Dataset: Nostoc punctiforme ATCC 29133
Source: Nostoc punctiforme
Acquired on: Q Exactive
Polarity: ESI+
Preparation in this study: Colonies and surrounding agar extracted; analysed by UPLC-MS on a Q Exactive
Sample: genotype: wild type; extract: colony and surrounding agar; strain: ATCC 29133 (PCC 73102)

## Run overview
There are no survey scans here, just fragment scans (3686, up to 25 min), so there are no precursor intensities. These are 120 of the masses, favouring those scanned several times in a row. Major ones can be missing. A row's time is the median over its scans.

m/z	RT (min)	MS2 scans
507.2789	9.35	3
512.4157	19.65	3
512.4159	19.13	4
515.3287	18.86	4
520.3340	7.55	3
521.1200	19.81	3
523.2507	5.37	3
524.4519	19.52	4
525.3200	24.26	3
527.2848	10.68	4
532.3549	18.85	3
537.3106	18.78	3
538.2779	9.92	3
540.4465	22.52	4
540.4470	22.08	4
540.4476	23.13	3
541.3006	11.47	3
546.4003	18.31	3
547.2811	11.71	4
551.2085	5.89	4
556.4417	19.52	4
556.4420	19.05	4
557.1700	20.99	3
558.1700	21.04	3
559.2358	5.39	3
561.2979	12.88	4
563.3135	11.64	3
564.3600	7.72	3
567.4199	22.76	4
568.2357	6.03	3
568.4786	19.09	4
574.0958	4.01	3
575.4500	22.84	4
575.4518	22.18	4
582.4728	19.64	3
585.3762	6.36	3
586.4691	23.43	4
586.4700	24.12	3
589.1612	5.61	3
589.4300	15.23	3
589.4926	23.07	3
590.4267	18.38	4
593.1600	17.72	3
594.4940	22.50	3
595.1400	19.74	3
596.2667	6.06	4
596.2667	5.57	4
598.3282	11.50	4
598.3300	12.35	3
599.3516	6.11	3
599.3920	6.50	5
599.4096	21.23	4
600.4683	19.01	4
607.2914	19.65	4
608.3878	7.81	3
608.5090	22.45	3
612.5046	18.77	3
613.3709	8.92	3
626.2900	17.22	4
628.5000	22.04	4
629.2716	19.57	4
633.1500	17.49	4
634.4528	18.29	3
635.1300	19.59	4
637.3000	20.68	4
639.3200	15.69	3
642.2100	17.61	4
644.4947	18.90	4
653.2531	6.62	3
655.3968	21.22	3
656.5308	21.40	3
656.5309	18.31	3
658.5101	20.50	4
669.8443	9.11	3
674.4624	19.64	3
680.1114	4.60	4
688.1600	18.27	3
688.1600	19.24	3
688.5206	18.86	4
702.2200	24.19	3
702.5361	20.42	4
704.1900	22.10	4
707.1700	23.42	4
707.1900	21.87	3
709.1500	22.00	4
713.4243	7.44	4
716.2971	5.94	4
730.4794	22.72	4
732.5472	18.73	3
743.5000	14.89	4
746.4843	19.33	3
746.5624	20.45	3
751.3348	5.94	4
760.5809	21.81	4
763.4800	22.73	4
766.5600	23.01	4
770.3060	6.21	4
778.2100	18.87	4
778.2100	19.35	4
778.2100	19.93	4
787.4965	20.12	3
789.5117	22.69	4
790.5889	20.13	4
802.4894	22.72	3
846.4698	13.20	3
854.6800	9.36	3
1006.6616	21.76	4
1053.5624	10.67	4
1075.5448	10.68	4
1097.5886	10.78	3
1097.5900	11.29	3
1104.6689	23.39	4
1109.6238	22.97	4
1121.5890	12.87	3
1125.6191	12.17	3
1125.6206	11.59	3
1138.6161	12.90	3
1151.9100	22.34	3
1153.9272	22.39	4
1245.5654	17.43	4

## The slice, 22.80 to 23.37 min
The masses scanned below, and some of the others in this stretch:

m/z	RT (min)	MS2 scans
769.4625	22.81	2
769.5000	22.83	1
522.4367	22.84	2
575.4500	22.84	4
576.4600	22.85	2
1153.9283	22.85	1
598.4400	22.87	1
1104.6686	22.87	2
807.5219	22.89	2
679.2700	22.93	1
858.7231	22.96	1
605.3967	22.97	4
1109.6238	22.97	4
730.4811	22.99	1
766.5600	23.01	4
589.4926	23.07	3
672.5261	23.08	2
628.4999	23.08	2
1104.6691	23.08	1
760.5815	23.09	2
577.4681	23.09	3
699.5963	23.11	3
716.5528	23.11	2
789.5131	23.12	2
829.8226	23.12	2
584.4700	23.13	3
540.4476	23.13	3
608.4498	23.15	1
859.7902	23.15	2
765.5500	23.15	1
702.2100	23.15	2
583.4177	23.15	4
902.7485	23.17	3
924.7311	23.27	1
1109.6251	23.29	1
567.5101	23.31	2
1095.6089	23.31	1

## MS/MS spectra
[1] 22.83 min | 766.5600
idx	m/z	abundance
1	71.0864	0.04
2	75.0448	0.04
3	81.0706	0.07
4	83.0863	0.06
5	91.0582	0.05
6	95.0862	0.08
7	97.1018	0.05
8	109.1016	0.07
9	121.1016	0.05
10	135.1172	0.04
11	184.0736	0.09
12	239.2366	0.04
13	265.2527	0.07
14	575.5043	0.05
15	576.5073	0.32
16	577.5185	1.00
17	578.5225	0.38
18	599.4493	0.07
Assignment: Lipid: PG 34:1 (C40H77O10P, [M+NH4]+).
Peaks:
- 71.0864 C5H11+
- 75.0448 C3H7O2+
- 81.0706 C6H9+
- 83.0863 C6H11+
- 95.0862 C7H11+
- 97.1018 C7H13+
- 109.1016 C8H13+
- 121.1016 C9H13+
- 135.1172 C10H15+
- 265.2527 C18H33O+
- 575.5043 C37H67O4+

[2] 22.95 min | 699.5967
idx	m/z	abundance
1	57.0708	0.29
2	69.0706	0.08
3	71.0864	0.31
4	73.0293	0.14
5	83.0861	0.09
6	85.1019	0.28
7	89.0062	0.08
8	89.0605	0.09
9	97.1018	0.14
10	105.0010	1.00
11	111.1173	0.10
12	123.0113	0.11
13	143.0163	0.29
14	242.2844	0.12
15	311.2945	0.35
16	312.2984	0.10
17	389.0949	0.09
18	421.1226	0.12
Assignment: Ion C42H83O5S+, likely [M+H]+ of C42H82O5S; structure open. Class: Carboxylic acids and derivatives.
Peaks:
- 57.0708 C4H9+
- 69.0706 C5H9+
- 71.0864 C5H11+
- 73.0293 C3H5O2+
- 83.0861 C6H11+
- 85.1019 C6H13+
- 89.0062 C3H5OS+
- 97.1018 C7H13+
- 105.0010 C3H5O2S+
- 111.1173 C8H15+
- 123.0113 C3H7O3S+
- 143.0163 C6H7O2S+
- 311.2945 C20H39O2+

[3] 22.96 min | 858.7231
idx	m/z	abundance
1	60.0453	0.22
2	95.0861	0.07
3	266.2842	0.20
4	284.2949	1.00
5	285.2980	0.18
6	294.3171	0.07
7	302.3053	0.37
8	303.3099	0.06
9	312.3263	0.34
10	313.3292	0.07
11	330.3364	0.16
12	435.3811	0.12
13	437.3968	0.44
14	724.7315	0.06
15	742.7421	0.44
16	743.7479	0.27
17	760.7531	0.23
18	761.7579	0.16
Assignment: Small ions: 95.0861 C7H11+, 60.0453 C2H6NO+. No formula scored well. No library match.

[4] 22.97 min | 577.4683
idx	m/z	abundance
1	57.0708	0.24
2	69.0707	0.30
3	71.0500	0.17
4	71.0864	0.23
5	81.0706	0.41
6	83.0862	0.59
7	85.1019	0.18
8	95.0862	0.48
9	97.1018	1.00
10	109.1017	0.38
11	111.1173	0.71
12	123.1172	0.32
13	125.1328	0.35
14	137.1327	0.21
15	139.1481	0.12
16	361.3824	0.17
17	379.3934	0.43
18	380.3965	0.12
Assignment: [M+H]+ of C32H64O8; probably CC(O)CCCCCCCCCCCCCCCCCCCCCC(O)CCOC1OC(CO)C(O)C(O)C1O or a near isomer. Class: Fatty Acyls.
Chance of each structure for C32H64O8 [M+H]+:
- CC(O)CCCCCCCCCCCCCCCCCCCCCC(O)CCOC1OC(CO)C(O)C(O)C1O (0.39)
- not listed (0.61)
Peaks:
- 57.0708 C4H9+
- 69.0707 C5H9+
- 71.0500 C4H7O+
- 71.0864 C5H11+
- 81.0706 C6H9+
- 83.0862 C6H11+
- 85.1019 C6H13+
- 95.0862 C7H11+
- 97.1018 C7H13+
- 109.1017 C8H13+
- 111.1173 C8H15+
- 123.1172 C9H15+
- 125.1328 C9H17+
- 137.1327 C10H17+
- 139.1481 C10H19+
- 379.3934 C26H51O+

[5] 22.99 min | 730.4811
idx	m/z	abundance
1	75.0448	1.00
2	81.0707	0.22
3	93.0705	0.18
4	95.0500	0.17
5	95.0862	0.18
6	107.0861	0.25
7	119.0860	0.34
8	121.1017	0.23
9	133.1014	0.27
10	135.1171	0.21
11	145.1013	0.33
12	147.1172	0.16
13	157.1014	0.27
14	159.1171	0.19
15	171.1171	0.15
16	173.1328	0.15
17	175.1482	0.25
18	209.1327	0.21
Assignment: Small ions: 173.1328 C13H17+, 171.1171 C13H15+, 159.1171 C12H15+, 157.1014 C12H13+, 147.1172 C11H15+, 145.1013 C11H13+, 135.1171 C10H15+, 133.1014 C10H13+, 121.1017 C9H13+, 119.0860 C9H11+, 107.0861 C8H11+, 95.0862 C7H11+, 95.0500 C6H7O+, 93.0705 C7H9+, 81.0707 C6H9+, 75.0448 C3H7O2+. Formula candidates: C42H69NO7P+ 0.38. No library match.

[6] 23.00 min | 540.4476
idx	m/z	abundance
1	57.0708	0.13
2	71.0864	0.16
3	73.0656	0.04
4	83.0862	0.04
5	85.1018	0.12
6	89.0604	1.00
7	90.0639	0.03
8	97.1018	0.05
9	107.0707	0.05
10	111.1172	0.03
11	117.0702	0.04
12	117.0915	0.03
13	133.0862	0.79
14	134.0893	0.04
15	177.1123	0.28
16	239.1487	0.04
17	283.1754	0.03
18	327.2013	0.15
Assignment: [M+NH4]+ of C28H58O8; a weak lead is CCCCCCCCCCCCCCOCCOCCOCCOCCOCCOCCOCCO or something close to it. Class: Organooxygen compounds.
Peaks:
- 57.0708 C4H9+
- 71.0864 C5H11+
- 73.0656 C4H9O+
- 85.1018 C6H13+
- 97.1018 C7H13+
- 107.0707 C4H11O3+
- 327.2013 C14H31O8+

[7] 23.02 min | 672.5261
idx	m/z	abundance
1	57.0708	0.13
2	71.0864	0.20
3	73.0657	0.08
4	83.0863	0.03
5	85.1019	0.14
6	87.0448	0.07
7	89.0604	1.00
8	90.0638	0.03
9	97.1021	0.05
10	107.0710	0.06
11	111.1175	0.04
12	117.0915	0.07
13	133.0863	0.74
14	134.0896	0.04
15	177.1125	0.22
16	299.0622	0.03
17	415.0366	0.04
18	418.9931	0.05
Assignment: [M+NH4]+ of C34H70O11; a weak lead is CCCCCCCCCCCCCCOCCOCCOCCOCCOCCOCCOCCOCCOCCOCCO or something close to it. Class: Organooxygen compounds.
Peaks:
- 57.0708 C4H9+
- 71.0864 C5H11+
- 73.0657 C4H9O+
- 85.1019 C6H13+
- 87.0448 C4H7O2+
- 89.0604 C4H9O2+
- 97.1021 C7H13+
- 107.0710 C4H11O3+
- 111.1175 C8H15+
- 117.0915 C6H13O2+
- 133.0863 C6H13O3+
- 177.1125 C8H17O4+

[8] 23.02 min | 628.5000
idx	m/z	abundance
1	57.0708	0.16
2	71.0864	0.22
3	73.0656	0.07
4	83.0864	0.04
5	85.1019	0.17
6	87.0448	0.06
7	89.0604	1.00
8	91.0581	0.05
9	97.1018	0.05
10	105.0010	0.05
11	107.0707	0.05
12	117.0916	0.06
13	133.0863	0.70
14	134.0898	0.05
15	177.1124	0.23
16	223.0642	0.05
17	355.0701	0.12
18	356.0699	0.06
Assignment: Ion C32H70NO10+, likely [M+NH4]+ of C32H66O10; structure open. Class: Organooxygen compounds.
Peaks:
- 57.0708 C4H9+
- 71.0864 C5H11+
- 73.0656 C4H9O+
- 83.0864 C6H11+
- 85.1019 C6H13+
- 87.0448 C4H7O2+
- 89.0604 C4H9O2+
- 97.1018 C7H13+
- 107.0707 C4H11O3+
- 117.0916 C6H13O2+
- 133.0863 C6H13O3+
- 177.1124 C8H17O4+

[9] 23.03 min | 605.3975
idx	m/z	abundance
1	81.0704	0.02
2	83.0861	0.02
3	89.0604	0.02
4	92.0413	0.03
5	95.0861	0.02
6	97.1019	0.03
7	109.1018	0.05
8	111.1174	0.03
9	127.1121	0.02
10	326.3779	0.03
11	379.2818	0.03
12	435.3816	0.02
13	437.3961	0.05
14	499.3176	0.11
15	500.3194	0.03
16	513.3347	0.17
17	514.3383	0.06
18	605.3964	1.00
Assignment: Small ions: 111.1174 C8H15+, 109.1018 C8H13+, 97.1019 C7H13+, 95.0861 C7H11+, 89.0604 C4H9O2+, 83.0861 C6H11+, 81.0704 C6H9+. No formula scored well. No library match.

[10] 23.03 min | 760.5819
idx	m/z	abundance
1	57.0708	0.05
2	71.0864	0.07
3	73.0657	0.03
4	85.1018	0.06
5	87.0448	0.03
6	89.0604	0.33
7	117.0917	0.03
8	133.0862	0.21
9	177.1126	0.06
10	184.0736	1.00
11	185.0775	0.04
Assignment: phosphatidylcholine; PC 34:1; C42H82NO8P; [M+H]+.
Peaks:
- 57.0708 C4H9+
- 71.0864 C5H11+
- 85.1018 C6H13+
- 184.0736 C5H15NO4P+

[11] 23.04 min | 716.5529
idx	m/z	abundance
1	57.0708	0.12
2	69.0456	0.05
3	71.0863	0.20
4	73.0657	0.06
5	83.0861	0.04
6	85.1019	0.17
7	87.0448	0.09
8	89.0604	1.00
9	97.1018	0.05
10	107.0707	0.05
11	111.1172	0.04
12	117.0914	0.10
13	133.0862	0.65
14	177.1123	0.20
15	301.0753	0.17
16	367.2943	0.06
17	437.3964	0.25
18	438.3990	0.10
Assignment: [M+NH4]+ of C36H74O12; a weak lead is CCCCCCCCCCCCCCOCCOCCOCCOCCOCCOCCOCCOCCOCCOCCOCCO or something close to it. Class: Organooxygen compounds.
Chance of each structure for C36H74O12 [M+NH4]+:
- CCCCCCCCCCCCCCOCCOCCOCCOCCOCCOCCOCCOCCOCCOCCOCCO (0.38)
- CCCCCCCCCCCCOCC(CC)OCCOCCOCCOCCOCCOCCOCCOCCOCCOCCO (0.07)
- CCCCCCCCCCCCOCCCCOCCOCCOCCOCCOCCOCCOCCOCCOCCOCCO (0.05)
- CCCCCCCCOCCOCCOCCOCCOCCOCCOCCOCCOCCOCCOCCOCCCCCC (0.03)
- not listed (0.47)
Peaks:
- 57.0708 C4H9+
- 71.0863 C5H11+
- 73.0657 C4H9O+
- 83.0861 C6H11+
- 85.1019 C6H13+
- 87.0448 C4H7O2+
- 89.0604 C4H9O2+
- 97.1018 C7H13+
- 107.0707 C4H11O3+
- 117.0914 C6H13O2+
- 133.0862 C6H13O3+
- 177.1123 C8H17O4+

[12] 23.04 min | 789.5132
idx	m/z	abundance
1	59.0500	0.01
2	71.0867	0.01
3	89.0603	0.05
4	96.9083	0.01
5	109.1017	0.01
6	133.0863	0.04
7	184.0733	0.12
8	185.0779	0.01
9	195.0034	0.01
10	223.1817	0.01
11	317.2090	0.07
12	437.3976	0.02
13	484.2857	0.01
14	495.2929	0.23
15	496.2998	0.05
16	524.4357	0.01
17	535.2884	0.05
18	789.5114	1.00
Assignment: Small ions: 109.1017 C8H13+, 89.0603 C4H9O2+. No formula scored well. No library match.

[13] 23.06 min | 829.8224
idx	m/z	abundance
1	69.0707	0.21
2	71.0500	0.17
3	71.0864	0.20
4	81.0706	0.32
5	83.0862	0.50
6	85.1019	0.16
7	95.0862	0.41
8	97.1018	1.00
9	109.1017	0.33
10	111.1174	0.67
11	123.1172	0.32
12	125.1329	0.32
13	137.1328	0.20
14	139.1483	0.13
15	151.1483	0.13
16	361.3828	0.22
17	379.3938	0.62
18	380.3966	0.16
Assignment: Small ions: 151.1483 C11H19+, 139.1483 C10H19+, 137.1328 C10H17+, 125.1329 C9H17+, 123.1172 C9H15+, 111.1174 C8H15+, 109.1017 C8H13+, 97.1018 C7H13+, 95.0862 C7H11+, 85.1019 C6H13+, 83.0862 C6H11+, 81.0706 C6H9+, 71.0864 C5H11+, 71.0500 C4H7O+, 69.0707 C5H9+. No formula scored well. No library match.

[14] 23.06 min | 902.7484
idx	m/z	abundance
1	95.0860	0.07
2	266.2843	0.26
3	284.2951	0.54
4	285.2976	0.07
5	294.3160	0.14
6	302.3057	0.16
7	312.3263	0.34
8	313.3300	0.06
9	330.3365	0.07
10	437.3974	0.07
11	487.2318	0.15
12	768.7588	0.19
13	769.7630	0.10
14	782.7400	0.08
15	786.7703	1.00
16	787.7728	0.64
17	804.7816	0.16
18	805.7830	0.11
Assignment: Small ions: 95.0860 C7H11+. No formula scored well. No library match.

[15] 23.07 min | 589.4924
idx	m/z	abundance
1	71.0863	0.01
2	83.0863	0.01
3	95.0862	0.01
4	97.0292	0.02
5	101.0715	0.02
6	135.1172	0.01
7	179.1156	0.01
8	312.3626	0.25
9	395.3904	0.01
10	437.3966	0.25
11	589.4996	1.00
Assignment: Small ions: 101.0715 C4H9N2O+, 97.0292 C5H5O2+, 95.0862 C7H11+. No formula scored well. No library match.

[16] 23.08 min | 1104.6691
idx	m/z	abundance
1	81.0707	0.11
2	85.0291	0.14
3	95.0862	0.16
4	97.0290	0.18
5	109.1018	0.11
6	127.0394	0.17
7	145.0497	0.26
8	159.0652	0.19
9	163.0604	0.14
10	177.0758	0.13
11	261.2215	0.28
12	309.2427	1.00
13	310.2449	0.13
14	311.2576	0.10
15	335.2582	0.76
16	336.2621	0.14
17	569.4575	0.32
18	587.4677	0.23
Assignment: Small ions: 109.1018 C8H13+, 97.0290 C5H5O2+, 95.0862 C7H11+, 85.0291 C4H5O2+, 81.0707 C6H9+. No formula scored well. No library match.

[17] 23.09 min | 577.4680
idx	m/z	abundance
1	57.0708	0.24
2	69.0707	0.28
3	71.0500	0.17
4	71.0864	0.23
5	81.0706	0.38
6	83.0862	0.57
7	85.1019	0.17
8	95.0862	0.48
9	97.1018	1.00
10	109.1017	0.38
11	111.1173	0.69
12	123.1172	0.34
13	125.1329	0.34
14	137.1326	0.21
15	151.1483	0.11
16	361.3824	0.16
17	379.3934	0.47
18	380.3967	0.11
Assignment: [M+H]+ of C32H64O8; probably CC(O)CCCCCCCCCCCCCCCCCCCCCC(O)CCOC1OC(CO)C(O)C(O)C1O or a near isomer. Class: Fatty Acyls.
Chance of each structure for C32H64O8 [M+H]+:
- CC(O)CCCCCCCCCCCCCCCCCCCCCC(O)CCOC1OC(CO)C(O)C(O)C1O (0.39)
- not listed (0.61)
Peaks:
- 57.0708 C4H9+
- 69.0707 C5H9+
- 71.0500 C4H7O+
- 71.0864 C5H11+
- 81.0706 C6H9+
- 83.0862 C6H11+
- 85.1019 C6H13+
- 95.0862 C7H11+
- 97.1018 C7H13+
- 109.1017 C8H13+
- 111.1173 C8H15+
- 123.1172 C9H15+
- 125.1329 C9H17+
- 137.1326 C10H17+
- 151.1483 C11H19+
- 379.3934 C26H51O+

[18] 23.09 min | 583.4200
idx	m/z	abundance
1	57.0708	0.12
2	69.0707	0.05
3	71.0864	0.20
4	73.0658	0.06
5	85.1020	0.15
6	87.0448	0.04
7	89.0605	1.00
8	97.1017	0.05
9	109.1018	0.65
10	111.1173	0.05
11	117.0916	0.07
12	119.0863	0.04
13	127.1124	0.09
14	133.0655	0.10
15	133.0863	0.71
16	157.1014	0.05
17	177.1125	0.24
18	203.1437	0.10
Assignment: Formula candidates: C33H59O8+ 0.72. If right, neutral C33H58O8, [M+H]+. Under C33H59O8+: peaks explained: 203.1437 C14H19O+, 157.1014 C12H13+, 133.0655 C9H9O+, 127.1124 C8H15O+, 119.0863 C9H11+, 117.0916 C6H13O2+, 111.1173 C8H15+, 109.1018 C8H13+, 97.1017 C7H13+, 87.0448 C4H7O2+, 85.1020 C6H13+, 73.0658 C4H9O+, 71.0864 C5H11+, 69.0707 C5H9+, 57.0708 C4H9+. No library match.

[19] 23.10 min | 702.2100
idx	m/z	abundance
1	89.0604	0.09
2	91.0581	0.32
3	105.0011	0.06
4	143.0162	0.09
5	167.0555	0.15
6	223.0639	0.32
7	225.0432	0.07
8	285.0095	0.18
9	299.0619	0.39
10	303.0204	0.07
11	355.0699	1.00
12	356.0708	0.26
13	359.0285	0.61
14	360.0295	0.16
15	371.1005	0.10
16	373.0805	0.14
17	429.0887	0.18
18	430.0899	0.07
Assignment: Likely siloxane background ion.

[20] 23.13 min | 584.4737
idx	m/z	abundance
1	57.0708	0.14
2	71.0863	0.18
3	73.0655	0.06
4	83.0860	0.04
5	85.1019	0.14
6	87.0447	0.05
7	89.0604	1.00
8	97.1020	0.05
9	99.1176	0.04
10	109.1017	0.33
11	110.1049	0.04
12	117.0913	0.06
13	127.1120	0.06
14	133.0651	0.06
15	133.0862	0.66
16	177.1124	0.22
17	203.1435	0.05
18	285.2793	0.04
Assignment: [M+NH4]+ of C30H62O9; a weak lead is CCCCCCCCCCCCCCOCCOCCOCCOCCOCCOCCOCCOCCO or something close to it. Class: Organooxygen compounds. This scan alone may not settle the call.
Peaks:
- 57.0708 C4H9+
- 71.0863 C5H11+
- 73.0655 C4H9O+
- 85.1019 C6H13+
- 87.0447 C4H7O2+
- 89.0604 C4H9O2+
- 97.1020 C7H13+
- 109.1017 C8H13+
- 117.0913 C6H13O2+
- 127.1120 C8H15O+
- 133.0651 C9H9O+
- 133.0862 C6H13O3+
- 177.1124 C8H17O4+
- 203.1435 C14H19O+
- 285.2793 C18H37O2+

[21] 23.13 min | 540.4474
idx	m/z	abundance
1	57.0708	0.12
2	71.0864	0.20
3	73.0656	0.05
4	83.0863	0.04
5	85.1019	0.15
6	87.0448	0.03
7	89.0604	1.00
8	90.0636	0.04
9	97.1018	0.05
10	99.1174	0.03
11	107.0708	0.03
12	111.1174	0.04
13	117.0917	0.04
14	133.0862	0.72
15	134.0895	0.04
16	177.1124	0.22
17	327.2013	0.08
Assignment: [M+NH4]+ of C28H58O8; a weak lead is CCCCCCCCCCCCCCOCCOCCOCCOCCOCCOCCOCCO or something close to it. Class: Organooxygen compounds.
Peaks:
- 57.0708 C4H9+
- 71.0864 C5H11+
- 73.0656 C4H9O+
- 85.1019 C6H13+
- 97.1018 C7H13+
- 111.1174 C8H15+
- 117.0917 C6H13O2+
- 327.2013 C14H31O8+

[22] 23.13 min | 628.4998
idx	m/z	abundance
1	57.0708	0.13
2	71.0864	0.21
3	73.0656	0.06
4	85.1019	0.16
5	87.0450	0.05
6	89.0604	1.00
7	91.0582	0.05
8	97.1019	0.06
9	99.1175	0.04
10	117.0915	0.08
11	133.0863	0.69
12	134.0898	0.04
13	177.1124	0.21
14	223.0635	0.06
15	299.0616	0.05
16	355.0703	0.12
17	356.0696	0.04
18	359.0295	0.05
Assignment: Ion C32H70NO10+, likely [M+NH4]+ of C32H66O10; structure open. Class: Organooxygen compounds.
Peaks:
- 57.0708 C4H9+
- 71.0864 C5H11+
- 73.0656 C4H9O+
- 85.1019 C6H13+
- 87.0450 C4H7O2+
- 89.0604 C4H9O2+
- 97.1019 C7H13+
- 117.0915 C6H13O2+
- 133.0863 C6H13O3+
- 177.1124 C8H17O4+

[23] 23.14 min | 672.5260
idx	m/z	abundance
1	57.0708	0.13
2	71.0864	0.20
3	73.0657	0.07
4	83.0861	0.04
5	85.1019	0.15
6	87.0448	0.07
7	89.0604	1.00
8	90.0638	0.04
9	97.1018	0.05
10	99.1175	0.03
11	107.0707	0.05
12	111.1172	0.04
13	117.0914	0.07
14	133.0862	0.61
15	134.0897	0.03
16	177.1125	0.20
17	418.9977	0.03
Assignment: [M+NH4]+ of C34H70O11; a weak lead is CCCCCCCCCCCCCCOCCOCCOCCOCCOCCOCCOCCOCCOCCOCCO or something close to it. Class: Organooxygen compounds.
Peaks:
- 57.0708 C4H9+
- 71.0864 C5H11+
- 73.0657 C4H9O+
- 83.0861 C6H11+
- 85.1019 C6H13+
- 87.0448 C4H7O2+
- 89.0604 C4H9O2+
- 97.1018 C7H13+
- 107.0707 C4H11O3+
- 111.1172 C8H15+
- 117.0914 C6H13O2+
- 133.0862 C6H13O3+
- 177.1125 C8H17O4+

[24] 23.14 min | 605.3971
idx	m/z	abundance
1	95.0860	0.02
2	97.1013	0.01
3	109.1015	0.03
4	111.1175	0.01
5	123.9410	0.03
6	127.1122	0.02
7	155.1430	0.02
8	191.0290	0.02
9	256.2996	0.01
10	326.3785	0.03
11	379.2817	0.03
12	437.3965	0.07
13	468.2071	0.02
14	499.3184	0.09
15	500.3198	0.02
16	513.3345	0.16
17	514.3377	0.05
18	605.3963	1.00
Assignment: Small ions: 111.1175 C8H15+, 109.1015 C8H13+, 97.1013 C7H13+, 95.0860 C7H11+. No formula scored well. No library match.

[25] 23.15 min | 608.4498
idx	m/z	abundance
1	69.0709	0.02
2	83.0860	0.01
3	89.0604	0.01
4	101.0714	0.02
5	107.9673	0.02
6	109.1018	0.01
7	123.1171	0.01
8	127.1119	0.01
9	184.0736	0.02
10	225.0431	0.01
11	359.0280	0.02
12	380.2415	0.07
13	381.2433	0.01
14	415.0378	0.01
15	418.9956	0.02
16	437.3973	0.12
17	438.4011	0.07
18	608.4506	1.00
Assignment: Small ions: 123.1171 C9H15+, 109.1018 C8H13+, 101.0714 C4H9N2O+, 89.0604 C4H9O2+, 83.0860 C6H11+, 69.0709 C5H9+. No formula scored well. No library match.

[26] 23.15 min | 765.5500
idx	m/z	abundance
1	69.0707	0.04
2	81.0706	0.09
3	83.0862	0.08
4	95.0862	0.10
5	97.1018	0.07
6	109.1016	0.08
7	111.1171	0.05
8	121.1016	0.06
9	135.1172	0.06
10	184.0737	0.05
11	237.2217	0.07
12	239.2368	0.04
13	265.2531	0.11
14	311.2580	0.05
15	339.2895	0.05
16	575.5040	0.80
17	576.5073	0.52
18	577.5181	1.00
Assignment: Tentative composition C40H79NO10P+. The selected precursor is its M+1 isotope peak.

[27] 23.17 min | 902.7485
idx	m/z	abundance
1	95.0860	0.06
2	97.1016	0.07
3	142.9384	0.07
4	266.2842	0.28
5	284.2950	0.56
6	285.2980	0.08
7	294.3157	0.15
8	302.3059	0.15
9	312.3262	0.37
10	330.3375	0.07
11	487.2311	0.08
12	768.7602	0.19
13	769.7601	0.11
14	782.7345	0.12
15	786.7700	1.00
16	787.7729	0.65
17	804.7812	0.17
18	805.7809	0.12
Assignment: Small ions: 97.1016 C7H13+, 95.0860 C7H11+. No formula scored well. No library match.

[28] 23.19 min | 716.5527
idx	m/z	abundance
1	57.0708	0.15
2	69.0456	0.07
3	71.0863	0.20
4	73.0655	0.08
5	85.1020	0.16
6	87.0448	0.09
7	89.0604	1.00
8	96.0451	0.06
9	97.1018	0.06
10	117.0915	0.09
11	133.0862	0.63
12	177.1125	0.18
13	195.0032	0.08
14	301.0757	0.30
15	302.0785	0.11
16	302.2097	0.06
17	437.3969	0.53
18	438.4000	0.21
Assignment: [M+NH4]+ of C36H74O12; a weak lead is CCCCCCCCCCCCCCOCCOCCOCCOCCOCCOCCOCCOCCOCCOCCOCCO or something close to it. Class: Organooxygen compounds.
Chance of each structure for C36H74O12 [M+NH4]+:
- CCCCCCCCCCCCCCOCCOCCOCCOCCOCCOCCOCCOCCOCCOCCOCCO (0.38)
- CCCCCCCCCCCCOCC(CC)OCCOCCOCCOCCOCCOCCOCCOCCOCCOCCO (0.09)
- CCCCCCCCCCCCOCCCCOCCOCCOCCOCCOCCOCCOCCOCCOCCOCCO (0.04)
- CCCCCCCCOCCOCCOCCOCCOCCOCCOCCOCCOCCOCCOCCOCCCCCC (0.03)
- not listed (0.46)
Peaks:
- 57.0708 C4H9+
- 71.0863 C5H11+
- 73.0655 C4H9O+
- 85.1020 C6H13+
- 87.0448 C4H7O2+
- 89.0604 C4H9O2+
- 97.1018 C7H13+
- 117.0915 C6H13O2+
- 133.0862 C6H13O3+
- 177.1125 C8H17O4+

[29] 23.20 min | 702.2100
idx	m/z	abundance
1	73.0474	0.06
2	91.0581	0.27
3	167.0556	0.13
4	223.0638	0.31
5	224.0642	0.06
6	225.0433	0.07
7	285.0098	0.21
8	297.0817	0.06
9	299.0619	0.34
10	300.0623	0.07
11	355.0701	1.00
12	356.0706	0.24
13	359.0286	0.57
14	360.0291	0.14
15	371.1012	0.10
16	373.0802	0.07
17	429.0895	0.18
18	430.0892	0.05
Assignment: Likely siloxane background ion.

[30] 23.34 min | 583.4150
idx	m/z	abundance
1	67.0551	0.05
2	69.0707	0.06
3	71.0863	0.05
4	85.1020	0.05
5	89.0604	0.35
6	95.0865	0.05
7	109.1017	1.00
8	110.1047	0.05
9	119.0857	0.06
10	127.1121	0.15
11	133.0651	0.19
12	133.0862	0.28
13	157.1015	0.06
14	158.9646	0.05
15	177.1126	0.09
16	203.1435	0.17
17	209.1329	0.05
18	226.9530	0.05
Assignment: Small ions: 157.1015 C12H13+, 119.0857 C9H11+, 109.1017 C8H13+, 95.0865 C7H11+, 89.0604 C4H9O2+, 85.1020 C6H13+, 71.0863 C5H11+, 69.0707 C5H9+. No formula scored well. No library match.

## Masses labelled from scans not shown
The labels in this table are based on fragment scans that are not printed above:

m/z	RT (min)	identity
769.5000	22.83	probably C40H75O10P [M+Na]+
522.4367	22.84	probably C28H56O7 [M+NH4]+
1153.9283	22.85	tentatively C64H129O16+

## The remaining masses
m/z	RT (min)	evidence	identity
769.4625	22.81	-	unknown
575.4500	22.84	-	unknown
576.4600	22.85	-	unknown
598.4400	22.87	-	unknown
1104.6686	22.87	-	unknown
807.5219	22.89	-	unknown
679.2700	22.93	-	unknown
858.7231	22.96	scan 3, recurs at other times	unknown (perhaps background, or a peak's tail)
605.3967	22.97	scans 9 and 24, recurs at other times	unknown (perhaps background, or a peak's tail)
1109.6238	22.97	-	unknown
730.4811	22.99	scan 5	unknown
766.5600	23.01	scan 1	PG 34:1 or its isomer BMP, C40H77O10P [M+NH4]+
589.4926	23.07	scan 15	unknown
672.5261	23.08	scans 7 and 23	tentatively CCCCCCCCCCCCCCOCCOCCOCCOCCOCCOCCOCCOCCOCCOCCO or an isomer, C34H70O11 [M+NH4]+, usually a lab contaminant
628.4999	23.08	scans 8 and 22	probably C32H66O10 [M+NH4]+, in a PEG-type series, so probably a contaminant
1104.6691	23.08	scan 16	unknown
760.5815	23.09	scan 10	PC 34:1, C42H82NO8P [M+H]+, though it lies in a PEG-type series
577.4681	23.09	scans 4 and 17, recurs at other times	likely CC(O)CCCCCCCCCCCCCCCCCCCCCC(O)CCOC1OC(CO)C(O)C(O)C1O or an isomer, C32H64O8 [M+H]+ (perhaps background, or a peak's tail)
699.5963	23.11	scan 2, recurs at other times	probably C42H82O5S [M+H]+ (perhaps background, or a peak's tail)
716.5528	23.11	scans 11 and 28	tentatively CCCCCCCCCCCCCCOCCOCCOCCOCCOCCOCCOCCOCCOCCOCCOCCO or an isomer, C36H74O12 [M+NH4]+, usually a lab contaminant
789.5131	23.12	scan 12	unknown
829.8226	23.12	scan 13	unknown
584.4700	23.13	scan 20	tentatively CCCCCCCCCCCCCCOCCOCCOCCOCCOCCOCCOCCOCCO or an isomer, C30H62O9 [M+NH4]+, usually a lab contaminant
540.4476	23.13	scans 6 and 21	tentatively CCCCCCCCCCCCCCOCCOCCOCCOCCOCCOCCOCCO or an isomer, C28H58O8 [M+NH4]+, usually a lab contaminant
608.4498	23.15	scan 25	unknown
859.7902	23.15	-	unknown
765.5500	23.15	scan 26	perhaps an isotope peak of C40H79NO10P+
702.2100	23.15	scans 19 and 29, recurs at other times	probably a siloxane background ion (perhaps background, or a peak's tail)
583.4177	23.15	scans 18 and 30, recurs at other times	unknown (perhaps background, or a peak's tail)
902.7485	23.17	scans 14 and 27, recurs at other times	unknown (perhaps background, or a peak's tail)
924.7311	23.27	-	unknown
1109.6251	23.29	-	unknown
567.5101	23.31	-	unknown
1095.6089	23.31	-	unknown